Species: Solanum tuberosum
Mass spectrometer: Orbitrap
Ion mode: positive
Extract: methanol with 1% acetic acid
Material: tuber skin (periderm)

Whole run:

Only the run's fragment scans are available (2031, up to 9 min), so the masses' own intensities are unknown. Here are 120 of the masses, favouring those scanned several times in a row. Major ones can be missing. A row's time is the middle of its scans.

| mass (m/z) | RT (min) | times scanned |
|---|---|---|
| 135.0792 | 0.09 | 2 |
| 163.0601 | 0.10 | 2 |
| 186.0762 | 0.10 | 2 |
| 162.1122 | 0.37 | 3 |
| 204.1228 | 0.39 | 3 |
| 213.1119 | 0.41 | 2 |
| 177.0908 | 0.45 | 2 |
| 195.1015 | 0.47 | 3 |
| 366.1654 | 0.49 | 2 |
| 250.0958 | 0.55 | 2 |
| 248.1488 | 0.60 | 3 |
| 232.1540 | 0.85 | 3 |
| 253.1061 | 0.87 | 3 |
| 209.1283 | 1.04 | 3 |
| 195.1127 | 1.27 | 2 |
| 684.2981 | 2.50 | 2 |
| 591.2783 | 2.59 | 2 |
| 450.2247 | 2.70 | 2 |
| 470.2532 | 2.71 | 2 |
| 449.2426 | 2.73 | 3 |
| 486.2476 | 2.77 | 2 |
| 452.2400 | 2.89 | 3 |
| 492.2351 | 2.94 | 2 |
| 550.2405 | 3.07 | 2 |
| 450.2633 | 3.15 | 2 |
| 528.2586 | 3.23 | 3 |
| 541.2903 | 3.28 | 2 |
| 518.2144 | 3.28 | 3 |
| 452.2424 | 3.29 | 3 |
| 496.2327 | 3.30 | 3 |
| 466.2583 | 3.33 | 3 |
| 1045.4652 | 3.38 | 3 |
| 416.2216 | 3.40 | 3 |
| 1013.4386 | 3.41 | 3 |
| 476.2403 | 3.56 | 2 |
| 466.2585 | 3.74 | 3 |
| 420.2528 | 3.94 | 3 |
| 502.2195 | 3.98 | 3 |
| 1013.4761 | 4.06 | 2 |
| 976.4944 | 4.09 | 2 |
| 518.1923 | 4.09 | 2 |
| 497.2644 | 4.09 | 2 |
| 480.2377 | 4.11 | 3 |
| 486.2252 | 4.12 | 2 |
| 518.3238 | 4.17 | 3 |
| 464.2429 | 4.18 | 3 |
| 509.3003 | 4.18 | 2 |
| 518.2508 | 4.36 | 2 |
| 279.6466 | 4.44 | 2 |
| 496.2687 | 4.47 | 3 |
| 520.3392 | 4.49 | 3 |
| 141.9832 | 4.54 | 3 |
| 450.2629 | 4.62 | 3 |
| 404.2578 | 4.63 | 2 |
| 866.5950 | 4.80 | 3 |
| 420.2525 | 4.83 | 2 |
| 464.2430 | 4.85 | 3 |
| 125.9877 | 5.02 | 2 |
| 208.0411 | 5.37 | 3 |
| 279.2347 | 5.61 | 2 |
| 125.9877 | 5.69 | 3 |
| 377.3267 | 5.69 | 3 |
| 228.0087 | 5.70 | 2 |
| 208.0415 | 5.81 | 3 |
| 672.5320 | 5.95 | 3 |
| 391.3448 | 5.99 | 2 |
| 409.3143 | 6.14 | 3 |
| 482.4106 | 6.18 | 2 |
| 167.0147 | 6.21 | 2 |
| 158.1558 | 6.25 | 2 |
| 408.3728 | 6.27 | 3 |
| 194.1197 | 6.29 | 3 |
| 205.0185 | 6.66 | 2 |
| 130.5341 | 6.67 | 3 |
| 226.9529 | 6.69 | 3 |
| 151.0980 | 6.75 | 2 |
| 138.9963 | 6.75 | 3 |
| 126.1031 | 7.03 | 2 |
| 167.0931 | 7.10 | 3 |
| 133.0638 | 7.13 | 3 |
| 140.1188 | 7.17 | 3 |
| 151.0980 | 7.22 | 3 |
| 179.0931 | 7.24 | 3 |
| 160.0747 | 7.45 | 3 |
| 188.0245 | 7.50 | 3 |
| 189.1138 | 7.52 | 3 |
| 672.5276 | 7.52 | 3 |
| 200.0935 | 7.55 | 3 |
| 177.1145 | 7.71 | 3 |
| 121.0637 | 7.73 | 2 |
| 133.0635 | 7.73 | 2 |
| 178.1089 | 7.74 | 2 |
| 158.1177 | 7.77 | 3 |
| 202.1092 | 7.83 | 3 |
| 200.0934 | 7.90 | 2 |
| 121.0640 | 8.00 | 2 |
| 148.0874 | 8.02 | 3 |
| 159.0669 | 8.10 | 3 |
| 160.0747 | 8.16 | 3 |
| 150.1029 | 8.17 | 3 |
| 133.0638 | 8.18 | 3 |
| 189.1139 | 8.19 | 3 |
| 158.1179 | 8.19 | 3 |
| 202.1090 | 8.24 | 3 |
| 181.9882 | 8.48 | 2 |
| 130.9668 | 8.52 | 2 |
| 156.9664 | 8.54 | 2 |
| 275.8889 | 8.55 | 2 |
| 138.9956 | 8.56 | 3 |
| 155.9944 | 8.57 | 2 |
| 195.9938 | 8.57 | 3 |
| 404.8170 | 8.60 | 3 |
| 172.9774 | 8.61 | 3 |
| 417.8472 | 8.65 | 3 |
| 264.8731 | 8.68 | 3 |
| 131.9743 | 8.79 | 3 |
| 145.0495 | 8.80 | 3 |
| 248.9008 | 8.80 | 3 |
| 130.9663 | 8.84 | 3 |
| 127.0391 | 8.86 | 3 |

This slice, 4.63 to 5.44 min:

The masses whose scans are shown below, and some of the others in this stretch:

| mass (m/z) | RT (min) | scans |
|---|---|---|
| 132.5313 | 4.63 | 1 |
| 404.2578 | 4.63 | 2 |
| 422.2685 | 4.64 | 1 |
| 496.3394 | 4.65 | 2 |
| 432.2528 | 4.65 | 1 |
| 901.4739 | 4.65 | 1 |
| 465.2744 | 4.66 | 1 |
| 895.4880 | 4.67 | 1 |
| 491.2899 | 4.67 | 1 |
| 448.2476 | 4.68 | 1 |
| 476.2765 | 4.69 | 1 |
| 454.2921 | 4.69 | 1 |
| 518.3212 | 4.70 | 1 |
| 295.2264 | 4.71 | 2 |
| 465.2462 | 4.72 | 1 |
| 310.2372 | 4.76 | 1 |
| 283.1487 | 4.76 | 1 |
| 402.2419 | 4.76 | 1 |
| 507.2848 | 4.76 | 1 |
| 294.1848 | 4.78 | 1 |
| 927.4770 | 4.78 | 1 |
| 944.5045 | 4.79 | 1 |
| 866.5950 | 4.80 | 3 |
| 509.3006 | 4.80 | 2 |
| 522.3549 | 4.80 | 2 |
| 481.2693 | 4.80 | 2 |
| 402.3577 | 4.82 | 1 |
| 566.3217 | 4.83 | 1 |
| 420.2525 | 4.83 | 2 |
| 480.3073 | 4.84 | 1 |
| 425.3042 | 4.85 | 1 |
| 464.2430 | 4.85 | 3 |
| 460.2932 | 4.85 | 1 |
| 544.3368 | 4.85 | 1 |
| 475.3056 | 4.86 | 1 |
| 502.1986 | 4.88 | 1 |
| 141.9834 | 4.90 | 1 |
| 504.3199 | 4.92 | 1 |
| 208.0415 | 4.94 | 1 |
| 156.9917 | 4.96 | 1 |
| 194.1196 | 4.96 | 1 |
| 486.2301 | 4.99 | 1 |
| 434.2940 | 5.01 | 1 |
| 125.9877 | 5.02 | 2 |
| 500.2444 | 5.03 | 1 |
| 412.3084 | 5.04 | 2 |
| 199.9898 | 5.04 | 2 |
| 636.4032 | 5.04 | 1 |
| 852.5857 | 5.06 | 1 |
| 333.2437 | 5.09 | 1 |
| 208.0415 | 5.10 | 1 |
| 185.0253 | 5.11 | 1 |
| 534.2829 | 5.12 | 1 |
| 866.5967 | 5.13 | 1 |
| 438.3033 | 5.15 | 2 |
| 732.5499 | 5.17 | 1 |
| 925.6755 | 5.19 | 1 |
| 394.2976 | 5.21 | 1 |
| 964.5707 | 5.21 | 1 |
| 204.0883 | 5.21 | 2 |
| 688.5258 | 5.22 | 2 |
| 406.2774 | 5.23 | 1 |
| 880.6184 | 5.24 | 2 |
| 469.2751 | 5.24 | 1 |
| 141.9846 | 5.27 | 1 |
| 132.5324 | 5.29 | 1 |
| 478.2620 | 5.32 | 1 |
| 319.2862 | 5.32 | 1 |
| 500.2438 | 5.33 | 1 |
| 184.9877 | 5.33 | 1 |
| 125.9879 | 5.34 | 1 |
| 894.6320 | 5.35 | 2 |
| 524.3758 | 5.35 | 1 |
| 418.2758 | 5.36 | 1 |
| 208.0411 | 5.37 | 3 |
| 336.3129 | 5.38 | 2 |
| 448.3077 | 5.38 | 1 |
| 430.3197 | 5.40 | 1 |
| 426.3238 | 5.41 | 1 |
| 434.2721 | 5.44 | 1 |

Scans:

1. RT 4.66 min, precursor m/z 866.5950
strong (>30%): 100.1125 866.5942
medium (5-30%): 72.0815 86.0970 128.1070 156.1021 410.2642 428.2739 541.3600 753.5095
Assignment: Low-mass fragments fit 156.1021 C8H14NO2+, 100.1125 C6H14N+, 86.0970 C5H12N+, 72.0815 C4H10N+.

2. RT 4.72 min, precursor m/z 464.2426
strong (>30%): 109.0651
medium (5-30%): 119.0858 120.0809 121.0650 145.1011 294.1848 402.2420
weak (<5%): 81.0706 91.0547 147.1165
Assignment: Composition C28H34NO5+; not identified further. This ion alone may not settle the call. Confidence 0.92.
Peaks:
- m/z 91.0547 C7H7+
- m/z 109.0651 C7H9O+
- m/z 119.0858 C9H11+
- m/z 120.0809 C8H10N+
- m/z 121.0650 C8H9O+
- m/z 145.1011 C11H13+
- m/z 147.1165 C11H15+
- m/z 294.1848 C20H24NO+
- m/z 402.2420 C27H32NO2+ (loss of CH2O3)

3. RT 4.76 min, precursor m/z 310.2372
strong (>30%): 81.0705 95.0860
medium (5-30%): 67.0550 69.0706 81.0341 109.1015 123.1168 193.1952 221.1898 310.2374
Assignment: Tentative composition C18H32NO3+. A better scan would help confirm this. Confidence 0.82.
Peaks:
- m/z 67.0550 C5H7+
- m/z 69.0706 C5H9+
- m/z 81.0341 C5H5O+
- m/z 81.0705 C6H9+
- m/z 95.0860 C7H11+
- m/z 109.1015 C8H13+
- m/z 123.1168 C9H15+
- m/z 193.1952 C14H25+
- m/z 221.1898 C15H25O+ (loss of C3H7NO2)
- m/z 310.2374 precursor

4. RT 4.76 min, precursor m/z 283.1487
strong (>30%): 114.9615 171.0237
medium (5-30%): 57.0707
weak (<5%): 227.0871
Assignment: C12H28O3PS+; most likely C12H27O3PS as [M+H]+. No structure assigned. Confidence 0.98.
Peaks:
- m/z 57.0707 C4H9+
- m/z 114.9615 H4O3PS+
- m/z 171.0237 C4H12O3PS+
- m/z 227.0871 C8H20O3PS+ (loss of C4H8)
Ranked candidates for C12H27O3PS [M+H]+:
- CCCCOP(=S)(OCCCC)OCCCC, p=0.12
- 1-[butoxy(butylsulfanyl)phosphoryl]oxybutane, CCCCOP(=O)(OCCCC)SCCCC, p=0.10
- CC(C)COP(=O)(OCC(C)C)SCC(C)C, p=0.05
- other, p=0.73

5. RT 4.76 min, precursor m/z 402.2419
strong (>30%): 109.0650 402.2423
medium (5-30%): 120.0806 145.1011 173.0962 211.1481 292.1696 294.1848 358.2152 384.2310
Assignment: Composition C27H32NO2+; not identified further. Confidence 0.94.
Peaks:
- m/z 109.0650 C7H9O+
- m/z 120.0806 C8H10N+
- m/z 145.1011 C11H13+
- m/z 173.0962 C12H13O+
- m/z 211.1481 C16H19+
- m/z 292.1696 C20H22NO+
- m/z 294.1848 C20H24NO+
- m/z 402.2423 precursor

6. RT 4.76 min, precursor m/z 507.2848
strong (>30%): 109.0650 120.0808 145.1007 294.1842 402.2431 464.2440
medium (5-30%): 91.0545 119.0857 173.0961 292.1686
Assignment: Tentative composition C30H39N2O5+. Confidence 0.63.
Peaks:
- m/z 91.0545 C7H7+
- m/z 109.0650 C7H9O+
- m/z 119.0857 C9H11+
- m/z 120.0808 C8H10N+
- m/z 145.1007 C11H13+
- m/z 173.0961 C12H13O+
- m/z 292.1686 C17H24O4+•
- m/z 294.1842 C17H26O4+•
- m/z 402.2431 C27H32NO2+
- m/z 464.2440 C28H34NO5+ (loss of C2H5N)

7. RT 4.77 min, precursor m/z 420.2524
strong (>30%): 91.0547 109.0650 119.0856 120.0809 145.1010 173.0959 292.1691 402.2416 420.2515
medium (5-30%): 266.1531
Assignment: Low-mass fragments fit 145.1010 C11H13+, 120.0809 C8H10N+, 119.0856 C9H11+, 109.0650 C7H9O+, 91.0547 C7H7+. Tentative formulas, best first: C20H39NO6P+, score 0.21; C19H38N3O5S+, score 0.19.

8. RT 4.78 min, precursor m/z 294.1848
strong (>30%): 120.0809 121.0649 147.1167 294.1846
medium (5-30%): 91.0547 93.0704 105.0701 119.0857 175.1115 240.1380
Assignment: Composition C20H24NO+; not identified further. Confidence 0.98.
Peaks:
- m/z 91.0547 C7H7+
- m/z 93.0704 C7H9+
- m/z 105.0701 C8H9+
- m/z 119.0857 C9H11+
- m/z 120.0809 C8H10N+
- m/z 121.0649 C8H9O+
- m/z 147.1167 C11H15+
- m/z 175.1115 C12H15O+
- m/z 240.1380 C16H18NO+ (loss of C4H6)
- m/z 294.1846 precursor

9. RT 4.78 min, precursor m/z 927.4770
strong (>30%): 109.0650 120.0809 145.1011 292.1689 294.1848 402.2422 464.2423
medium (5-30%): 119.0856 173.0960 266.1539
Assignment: C56H67N2O10+; most likely C28H33NO5 as [2M+H]+. No structure assigned. This ion alone may not settle the call. Confidence 0.82.
Peaks:
- m/z 109.0650 C7H9O+
- m/z 119.0856 C9H11+
- m/z 120.0809 C8H10N+
- m/z 145.1011 C11H13+
- m/z 173.0960 C12H13O+
- m/z 266.1539 C18H20NO+
- m/z 294.1848 C20H24NO+
- m/z 402.2422 C27H32NO2+

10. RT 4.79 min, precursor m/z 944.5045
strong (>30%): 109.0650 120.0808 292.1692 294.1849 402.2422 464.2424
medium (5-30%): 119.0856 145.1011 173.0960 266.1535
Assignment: Elutes with scan 9, and the two masses fit one molecule, C28H33NO5, as [2M+H]+ there and [2M+NH4]+ here. That would make the ion C56H70N3O10+.
Peaks:
- m/z 109.0650 C7H9O+
- m/z 119.0856 C9H11+
- m/z 120.0808 C8H10N+
- m/z 145.1011 C11H13+
- m/z 173.0960 C12H13O+
- m/z 266.1535 C18H20NO+
- m/z 292.1692 C20H22NO+
- m/z 294.1849 C20H24NO+
- m/z 402.2422 C27H32NO2+

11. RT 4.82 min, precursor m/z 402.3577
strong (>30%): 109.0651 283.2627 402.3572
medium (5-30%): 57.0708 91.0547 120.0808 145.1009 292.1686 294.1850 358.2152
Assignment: Tentative composition C23H48NO4+. Confidence 0.63.
Peaks:
- m/z 57.0708 C4H9+
- m/z 91.0547 C7H7+
- m/z 109.0651 C7H9O+
- m/z 145.1009 C11H13+
- m/z 283.2627 C18H35O2+
- m/z 402.3572 precursor

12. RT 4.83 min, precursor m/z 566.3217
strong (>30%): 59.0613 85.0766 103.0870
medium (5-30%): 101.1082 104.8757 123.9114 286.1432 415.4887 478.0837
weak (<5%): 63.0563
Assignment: Low-mass fragments fit 103.0870 C4H11N2O+, 101.1082 C5H13N2+, 85.0766 C4H9N2+.

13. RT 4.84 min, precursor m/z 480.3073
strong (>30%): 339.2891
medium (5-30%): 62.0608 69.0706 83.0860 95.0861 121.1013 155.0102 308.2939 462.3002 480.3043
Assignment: LPE 18:1, C23H46NO7P, [M+H]+; lysophosphatidylethanolamine by its class-specific fragments.
Peaks:
- m/z 62.0608 C2H8NO+
- m/z 69.0706 C5H9+
- m/z 83.0860 C6H11+
- m/z 95.0861 C7H11+
- m/z 121.1013 C9H13+
- m/z 155.0102 C3H8O5P+
- m/z 339.2891 C21H39O3+
- m/z 462.3002 C23H45NO6P+ (loss of H2O)
- m/z 480.3043 precursor

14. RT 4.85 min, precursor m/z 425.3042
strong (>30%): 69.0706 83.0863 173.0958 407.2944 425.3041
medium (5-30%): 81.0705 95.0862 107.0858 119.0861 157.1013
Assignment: Composition C28H41O3+; not identified further. Confidence 1.00. Class: Steroids and steroid derivatives.
Peaks:
- m/z 69.0706 C5H9+
- m/z 81.0705 C6H9+
- m/z 83.0863 C6H11+
- m/z 95.0862 C7H11+
- m/z 107.0858 C8H11+
- m/z 119.0861 C9H11+
- m/z 157.1013 C12H13+
- m/z 173.0958 C12H13O+
- m/z 407.2944 C28H39O2+ (loss of H2O)
- m/z 425.3041 precursor

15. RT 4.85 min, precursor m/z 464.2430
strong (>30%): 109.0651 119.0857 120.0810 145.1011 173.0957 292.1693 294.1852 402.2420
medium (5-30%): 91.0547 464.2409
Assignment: Elutes with scan 9, and together they fit one molecule, C28H33NO5, as [2M+H]+ there and [M+H]+ here. The ion is then C28H34NO5+.
Peaks:
- m/z 91.0547 C7H7+
- m/z 109.0651 C7H9O+
- m/z 119.0857 C9H11+
- m/z 120.0810 C8H10N+
- m/z 145.1011 C11H13+
- m/z 173.0957 C12H13O+
- m/z 292.1693 C20H22NO+
- m/z 294.1852 C20H24NO+
- m/z 402.2420 C27H32NO2+ (loss of CH2O3)
- m/z 464.2409 precursor
Ranked candidates for C28H33NO5 [M+H]+:
- Arundisin F, CC1=CCOC(=O)OC23C(=O)NC(Cc4ccccc4)C2C(C)C(C)=CC3C=CCC(C)C1=O, p=0.25
- CC1=CCC(=O)OC23C(=O)NC(Cc4ccccc4)C2C(C)C2(C)OC2C3C=CCC(C)C1=O, p=0.05
- other, p=0.70

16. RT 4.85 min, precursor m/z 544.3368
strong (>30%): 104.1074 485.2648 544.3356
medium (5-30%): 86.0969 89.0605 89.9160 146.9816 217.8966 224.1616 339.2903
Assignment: C26H52NO7P, seen as [M+Na]+: LPC 18:1. Class: lysophosphatidylcholine.
Peaks:
- m/z 86.0969 C5H12N+
- m/z 104.1074 C5H14NO+
- m/z 146.9816 C2H5NaO4P+
- m/z 339.2903 C21H39O3+
- m/z 485.2648 C23H43NaO7P+ (loss of C3H9N)
- m/z 544.3356 precursor

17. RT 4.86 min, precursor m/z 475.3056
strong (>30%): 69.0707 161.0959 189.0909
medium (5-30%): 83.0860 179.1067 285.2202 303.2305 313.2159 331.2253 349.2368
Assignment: Tentative composition C28H43O6+. Confidence 0.81.
Peaks:
- m/z 69.0707 C5H9+
- m/z 83.0860 C6H11+
- m/z 161.0959 C11H13O+
- m/z 179.1067 C11H15O2+
- m/z 189.0909 C12H13O2+
- m/z 313.2159 C21H29O2+
- m/z 349.2368 C21H33O4+

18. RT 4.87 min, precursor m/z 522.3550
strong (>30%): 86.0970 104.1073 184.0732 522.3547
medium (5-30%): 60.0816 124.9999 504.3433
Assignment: Comes out with scan 16, and together they fit one molecule, C26H52NO7P, as [M+Na]+ there and [M+H]+ here. lysophosphatidylcholine; LPC 18:1; C26H52NO7P; [M+H]+.
Peaks:
- m/z 60.0816 C3H10N+
- m/z 86.0970 C5H12N+
- m/z 104.1073 C5H14NO+
- m/z 124.9999 C2H6O4P+
- m/z 184.0732 C5H15NO4P+
- m/z 522.3547 precursor

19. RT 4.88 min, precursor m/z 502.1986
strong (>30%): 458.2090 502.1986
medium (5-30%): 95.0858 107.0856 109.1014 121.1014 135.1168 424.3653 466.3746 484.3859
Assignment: C28H33KNO5+; most likely C28H33NO5 as [M+K]+. No structure assigned. This ion alone may not settle the call. Confidence 0.85.
Peaks:
- m/z 95.0858 C7H11+
- m/z 107.0856 C8H11+
- m/z 109.1014 C8H13+
- m/z 121.1014 C9H13+
- m/z 135.1168 C10H15+
- m/z 458.2090 C27H33KNO3+ (loss of CO2)
- m/z 502.1986 precursor

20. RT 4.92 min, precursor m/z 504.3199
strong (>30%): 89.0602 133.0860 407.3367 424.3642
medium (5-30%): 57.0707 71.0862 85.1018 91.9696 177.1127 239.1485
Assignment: [M+NH4]+ of C22H46O9S; probably C12-alkyl-5-ethoxy-sulfate, CCCCCCCCCCCCOCCOCCOCCOCCOCCOS(=O)(=O)O or a near isomer. Confidence 0.71. Class: Organic sulfuric acids and derivatives.
Peaks:
- m/z 57.0707 C4H9+
- m/z 71.0862 C5H11+
- m/z 85.1018 C6H13+
- m/z 89.0602 C4H9O2+
- m/z 133.0860 C6H13O3+
- m/z 177.1127 C8H17O4+
- m/z 239.1485 C10H23O6+
- m/z 407.3367 C22H47O6+ (loss of H3NO3S)

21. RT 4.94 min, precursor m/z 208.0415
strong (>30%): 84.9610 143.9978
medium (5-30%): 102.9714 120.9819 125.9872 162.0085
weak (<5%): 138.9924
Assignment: Reads as inorganic or metal-containing ion. Confidence 0.80.

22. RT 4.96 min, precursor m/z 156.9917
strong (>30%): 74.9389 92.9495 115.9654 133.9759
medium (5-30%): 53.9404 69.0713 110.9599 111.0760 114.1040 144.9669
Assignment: Reads as inorganic or metal-containing ion. Confidence 0.80.

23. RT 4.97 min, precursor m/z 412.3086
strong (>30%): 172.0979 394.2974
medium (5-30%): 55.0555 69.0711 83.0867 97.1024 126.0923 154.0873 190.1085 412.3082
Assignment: Low-mass fragments fit 172.0979 C8H14NO3+, 154.0873 C8H12NO2+, 126.0923 C7H12NO+.

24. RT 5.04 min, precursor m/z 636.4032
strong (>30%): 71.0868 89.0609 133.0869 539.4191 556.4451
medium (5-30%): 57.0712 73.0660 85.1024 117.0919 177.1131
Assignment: Low-mass fragments fit 133.0869 C6H13O3+, 117.0919 C6H13O2+.

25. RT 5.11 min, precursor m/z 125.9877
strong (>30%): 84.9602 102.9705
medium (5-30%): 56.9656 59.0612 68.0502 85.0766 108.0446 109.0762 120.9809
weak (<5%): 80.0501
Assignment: Likely iron adduct ion: FeC3H6N2+. Confidence 0.97.

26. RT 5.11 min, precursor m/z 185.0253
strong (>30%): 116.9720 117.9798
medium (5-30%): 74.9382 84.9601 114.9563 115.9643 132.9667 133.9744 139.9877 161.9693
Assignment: Reads as inorganic or metal-containing ion. Confidence 0.80.

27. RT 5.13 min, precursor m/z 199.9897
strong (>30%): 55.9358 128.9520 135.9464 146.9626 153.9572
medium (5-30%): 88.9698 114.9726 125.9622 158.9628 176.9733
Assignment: Reads as inorganic or metal-containing ion. Confidence 0.80.

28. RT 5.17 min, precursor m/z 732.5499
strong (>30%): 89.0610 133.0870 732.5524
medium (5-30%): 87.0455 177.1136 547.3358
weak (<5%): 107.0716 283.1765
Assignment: Tentative composition C36H78NO13+. A better scan would help confirm this.

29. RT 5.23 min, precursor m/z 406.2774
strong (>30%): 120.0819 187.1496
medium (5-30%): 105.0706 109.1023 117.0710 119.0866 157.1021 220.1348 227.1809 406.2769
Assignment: Low-mass fragments fit 157.1021 C12H13+, 105.0706 C8H9+.

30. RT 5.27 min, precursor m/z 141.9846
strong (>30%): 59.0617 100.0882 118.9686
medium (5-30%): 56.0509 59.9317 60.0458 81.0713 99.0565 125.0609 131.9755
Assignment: Likely chromium adduct ion: CrC2H6N2O2+. Confidence 0.71.

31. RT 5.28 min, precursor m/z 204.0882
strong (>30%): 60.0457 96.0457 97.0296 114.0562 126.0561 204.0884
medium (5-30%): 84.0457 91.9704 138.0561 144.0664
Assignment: Low-mass fragments fit 144.0664 C6H10NO3+.

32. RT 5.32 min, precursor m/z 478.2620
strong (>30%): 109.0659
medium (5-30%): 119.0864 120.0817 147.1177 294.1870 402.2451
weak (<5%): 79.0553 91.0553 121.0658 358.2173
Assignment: Low-mass fragments fit 147.1177 C11H15+, 120.0817 C8H10N+, 119.0864 C9H11+.

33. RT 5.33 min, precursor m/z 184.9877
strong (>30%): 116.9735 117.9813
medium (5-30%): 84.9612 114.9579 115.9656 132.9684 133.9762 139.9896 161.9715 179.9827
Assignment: Reads as inorganic or metal-containing ion. Confidence 0.80.

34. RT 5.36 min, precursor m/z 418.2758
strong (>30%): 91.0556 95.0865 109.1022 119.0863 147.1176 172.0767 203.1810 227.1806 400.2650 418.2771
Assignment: Low-mass fragments fit 147.1176 C11H15+, 119.0863 C9H11+.

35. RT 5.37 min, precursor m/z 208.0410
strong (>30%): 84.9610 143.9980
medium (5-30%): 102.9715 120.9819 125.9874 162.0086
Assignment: Reads as inorganic or metal-containing ion. Confidence 0.80.

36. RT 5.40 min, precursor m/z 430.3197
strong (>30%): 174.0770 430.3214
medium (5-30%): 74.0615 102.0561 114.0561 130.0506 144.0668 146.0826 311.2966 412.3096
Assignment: Losses from the precursor: H2O to 412.3096. Low-mass fragments fit 130.0506 C5H8NO3+.

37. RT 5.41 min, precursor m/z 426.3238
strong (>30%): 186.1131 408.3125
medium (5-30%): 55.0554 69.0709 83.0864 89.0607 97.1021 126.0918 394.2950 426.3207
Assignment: Low-mass fragments fit 126.0918 C7H12NO+, 97.1021 C7H13+, 83.0864 C6H11+.

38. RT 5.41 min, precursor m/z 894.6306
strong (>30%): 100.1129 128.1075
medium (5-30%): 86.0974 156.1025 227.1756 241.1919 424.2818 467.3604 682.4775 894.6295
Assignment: Low-mass fragments fit 156.1025 C8H14NO2+, 128.1075 C7H14NO+, 100.1129 C6H14N+.

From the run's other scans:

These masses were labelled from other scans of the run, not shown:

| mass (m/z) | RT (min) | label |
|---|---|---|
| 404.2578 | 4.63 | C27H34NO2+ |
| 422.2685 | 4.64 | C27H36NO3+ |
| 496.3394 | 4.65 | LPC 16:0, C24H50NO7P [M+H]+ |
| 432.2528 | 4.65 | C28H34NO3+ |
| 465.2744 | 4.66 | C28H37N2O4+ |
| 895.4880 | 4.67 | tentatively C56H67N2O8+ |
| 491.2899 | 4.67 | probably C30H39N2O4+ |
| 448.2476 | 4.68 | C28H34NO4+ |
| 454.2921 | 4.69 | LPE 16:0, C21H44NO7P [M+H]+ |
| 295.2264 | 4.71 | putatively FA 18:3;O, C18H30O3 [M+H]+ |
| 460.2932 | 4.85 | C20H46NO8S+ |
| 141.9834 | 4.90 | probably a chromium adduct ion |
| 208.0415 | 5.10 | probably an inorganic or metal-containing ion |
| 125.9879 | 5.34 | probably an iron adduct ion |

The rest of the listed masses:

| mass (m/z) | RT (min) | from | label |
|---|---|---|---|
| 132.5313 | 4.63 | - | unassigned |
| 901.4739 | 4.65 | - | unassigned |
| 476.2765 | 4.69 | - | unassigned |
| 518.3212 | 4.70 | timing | probably [M+Na]+ of the molecule that gives 496.3394 (LPC 16:0) |
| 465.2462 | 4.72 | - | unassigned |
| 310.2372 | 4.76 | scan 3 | tentatively C18H32NO3+ |
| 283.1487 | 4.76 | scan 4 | probably C12H27O3PS [M+H]+ |
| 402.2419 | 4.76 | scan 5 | C27H32NO2+ |
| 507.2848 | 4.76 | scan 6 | tentatively C30H39N2O5+ |
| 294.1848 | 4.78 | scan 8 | C20H24NO+ |
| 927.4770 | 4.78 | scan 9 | probably C28H33NO5 [2M+H]+ |
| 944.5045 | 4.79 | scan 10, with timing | probably [2M+NH4]+ of the molecule that gives 927.4770 (C28H33NO5) |
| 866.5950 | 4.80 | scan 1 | unassigned |
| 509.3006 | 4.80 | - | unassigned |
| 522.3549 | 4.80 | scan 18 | LPC 18:1, C26H52NO7P [M+H]+ |
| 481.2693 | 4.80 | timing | probably [M+NH4]+ of the molecule that gives 502.1986 (C28H33NO5) |
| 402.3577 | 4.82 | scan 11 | tentatively C23H48NO4+ |
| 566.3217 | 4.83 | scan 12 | unassigned |
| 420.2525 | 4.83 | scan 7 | unassigned |
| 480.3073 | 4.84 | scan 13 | LPE 18:1, C23H46NO7P [M+H]+ |
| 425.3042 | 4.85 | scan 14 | C28H41O3+ |
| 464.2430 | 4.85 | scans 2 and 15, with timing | probably [M+H]+ of the molecule that gives 502.1986 (C28H33NO5) |
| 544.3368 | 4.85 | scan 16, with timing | probably [M+Na]+ of the molecule that gives 522.3549 (LPC 18:1) |
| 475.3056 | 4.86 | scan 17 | tentatively C28H43O6+ |
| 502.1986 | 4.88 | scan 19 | probably C28H33NO5 [M+K]+ |
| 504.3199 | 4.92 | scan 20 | likely C12-alkyl-5-ethoxy-sulfate or an isomer, C22H46O9S [M+NH4]+, usually a lab contaminant |
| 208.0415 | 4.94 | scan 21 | probably an inorganic or metal-containing ion |
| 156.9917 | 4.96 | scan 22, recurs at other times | probably an inorganic or metal-containing ion (perhaps background, or a peak's tail) |
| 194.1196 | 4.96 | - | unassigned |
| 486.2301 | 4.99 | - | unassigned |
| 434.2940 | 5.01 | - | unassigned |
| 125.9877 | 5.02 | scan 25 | probably an iron adduct ion |
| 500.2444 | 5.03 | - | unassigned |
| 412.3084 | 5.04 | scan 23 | unassigned |
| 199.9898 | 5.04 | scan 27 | probably an inorganic or metal-containing ion |
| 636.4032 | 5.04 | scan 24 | unassigned |
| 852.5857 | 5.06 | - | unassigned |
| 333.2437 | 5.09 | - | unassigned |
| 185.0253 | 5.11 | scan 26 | probably an inorganic or metal-containing ion |
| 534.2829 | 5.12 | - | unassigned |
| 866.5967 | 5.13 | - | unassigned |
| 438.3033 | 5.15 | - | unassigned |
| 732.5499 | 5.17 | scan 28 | tentatively C36H78NO13+ |
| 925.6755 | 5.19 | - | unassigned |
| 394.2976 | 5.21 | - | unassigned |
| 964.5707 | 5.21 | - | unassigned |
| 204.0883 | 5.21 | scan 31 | unassigned |
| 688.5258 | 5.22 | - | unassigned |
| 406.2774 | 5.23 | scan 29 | unassigned |
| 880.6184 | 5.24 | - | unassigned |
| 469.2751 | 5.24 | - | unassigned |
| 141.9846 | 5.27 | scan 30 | probably a chromium adduct ion |
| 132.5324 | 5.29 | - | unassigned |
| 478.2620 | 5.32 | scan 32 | unassigned |
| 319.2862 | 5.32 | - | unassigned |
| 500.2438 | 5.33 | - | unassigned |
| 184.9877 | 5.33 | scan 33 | probably an inorganic or metal-containing ion |
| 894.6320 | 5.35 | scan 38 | unassigned |
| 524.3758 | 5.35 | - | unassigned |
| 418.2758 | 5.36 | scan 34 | unassigned |
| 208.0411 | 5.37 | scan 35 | probably an inorganic or metal-containing ion |
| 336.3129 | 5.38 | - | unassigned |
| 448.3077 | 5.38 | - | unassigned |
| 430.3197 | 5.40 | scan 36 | unassigned |
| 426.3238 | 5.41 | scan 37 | unassigned |
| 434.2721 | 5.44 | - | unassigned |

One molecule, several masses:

- At 4.65 min, 2 masses probably come from one molecule, LPC 16:0 (C24H50NO7P): 496.3394 [M+H]+ and 518.3212 [M+Na]+.
- At 4.78 min, 2 masses probably come from one molecule, C28H33NO5: 927.4770 [2M+H]+ and 944.5045 [2M+NH4]+.
- At 4.80 min, 2 masses probably come from one molecule, LPC 18:1 (C26H52NO7P): 522.3549 [M+H]+ and 544.3368 [M+Na]+.
- At 4.88 min, 3 masses probably come from one molecule, C28H33NO5: 502.1986 [M+K]+, 464.2430 [M+H]+ and 481.2693 [M+NH4]+.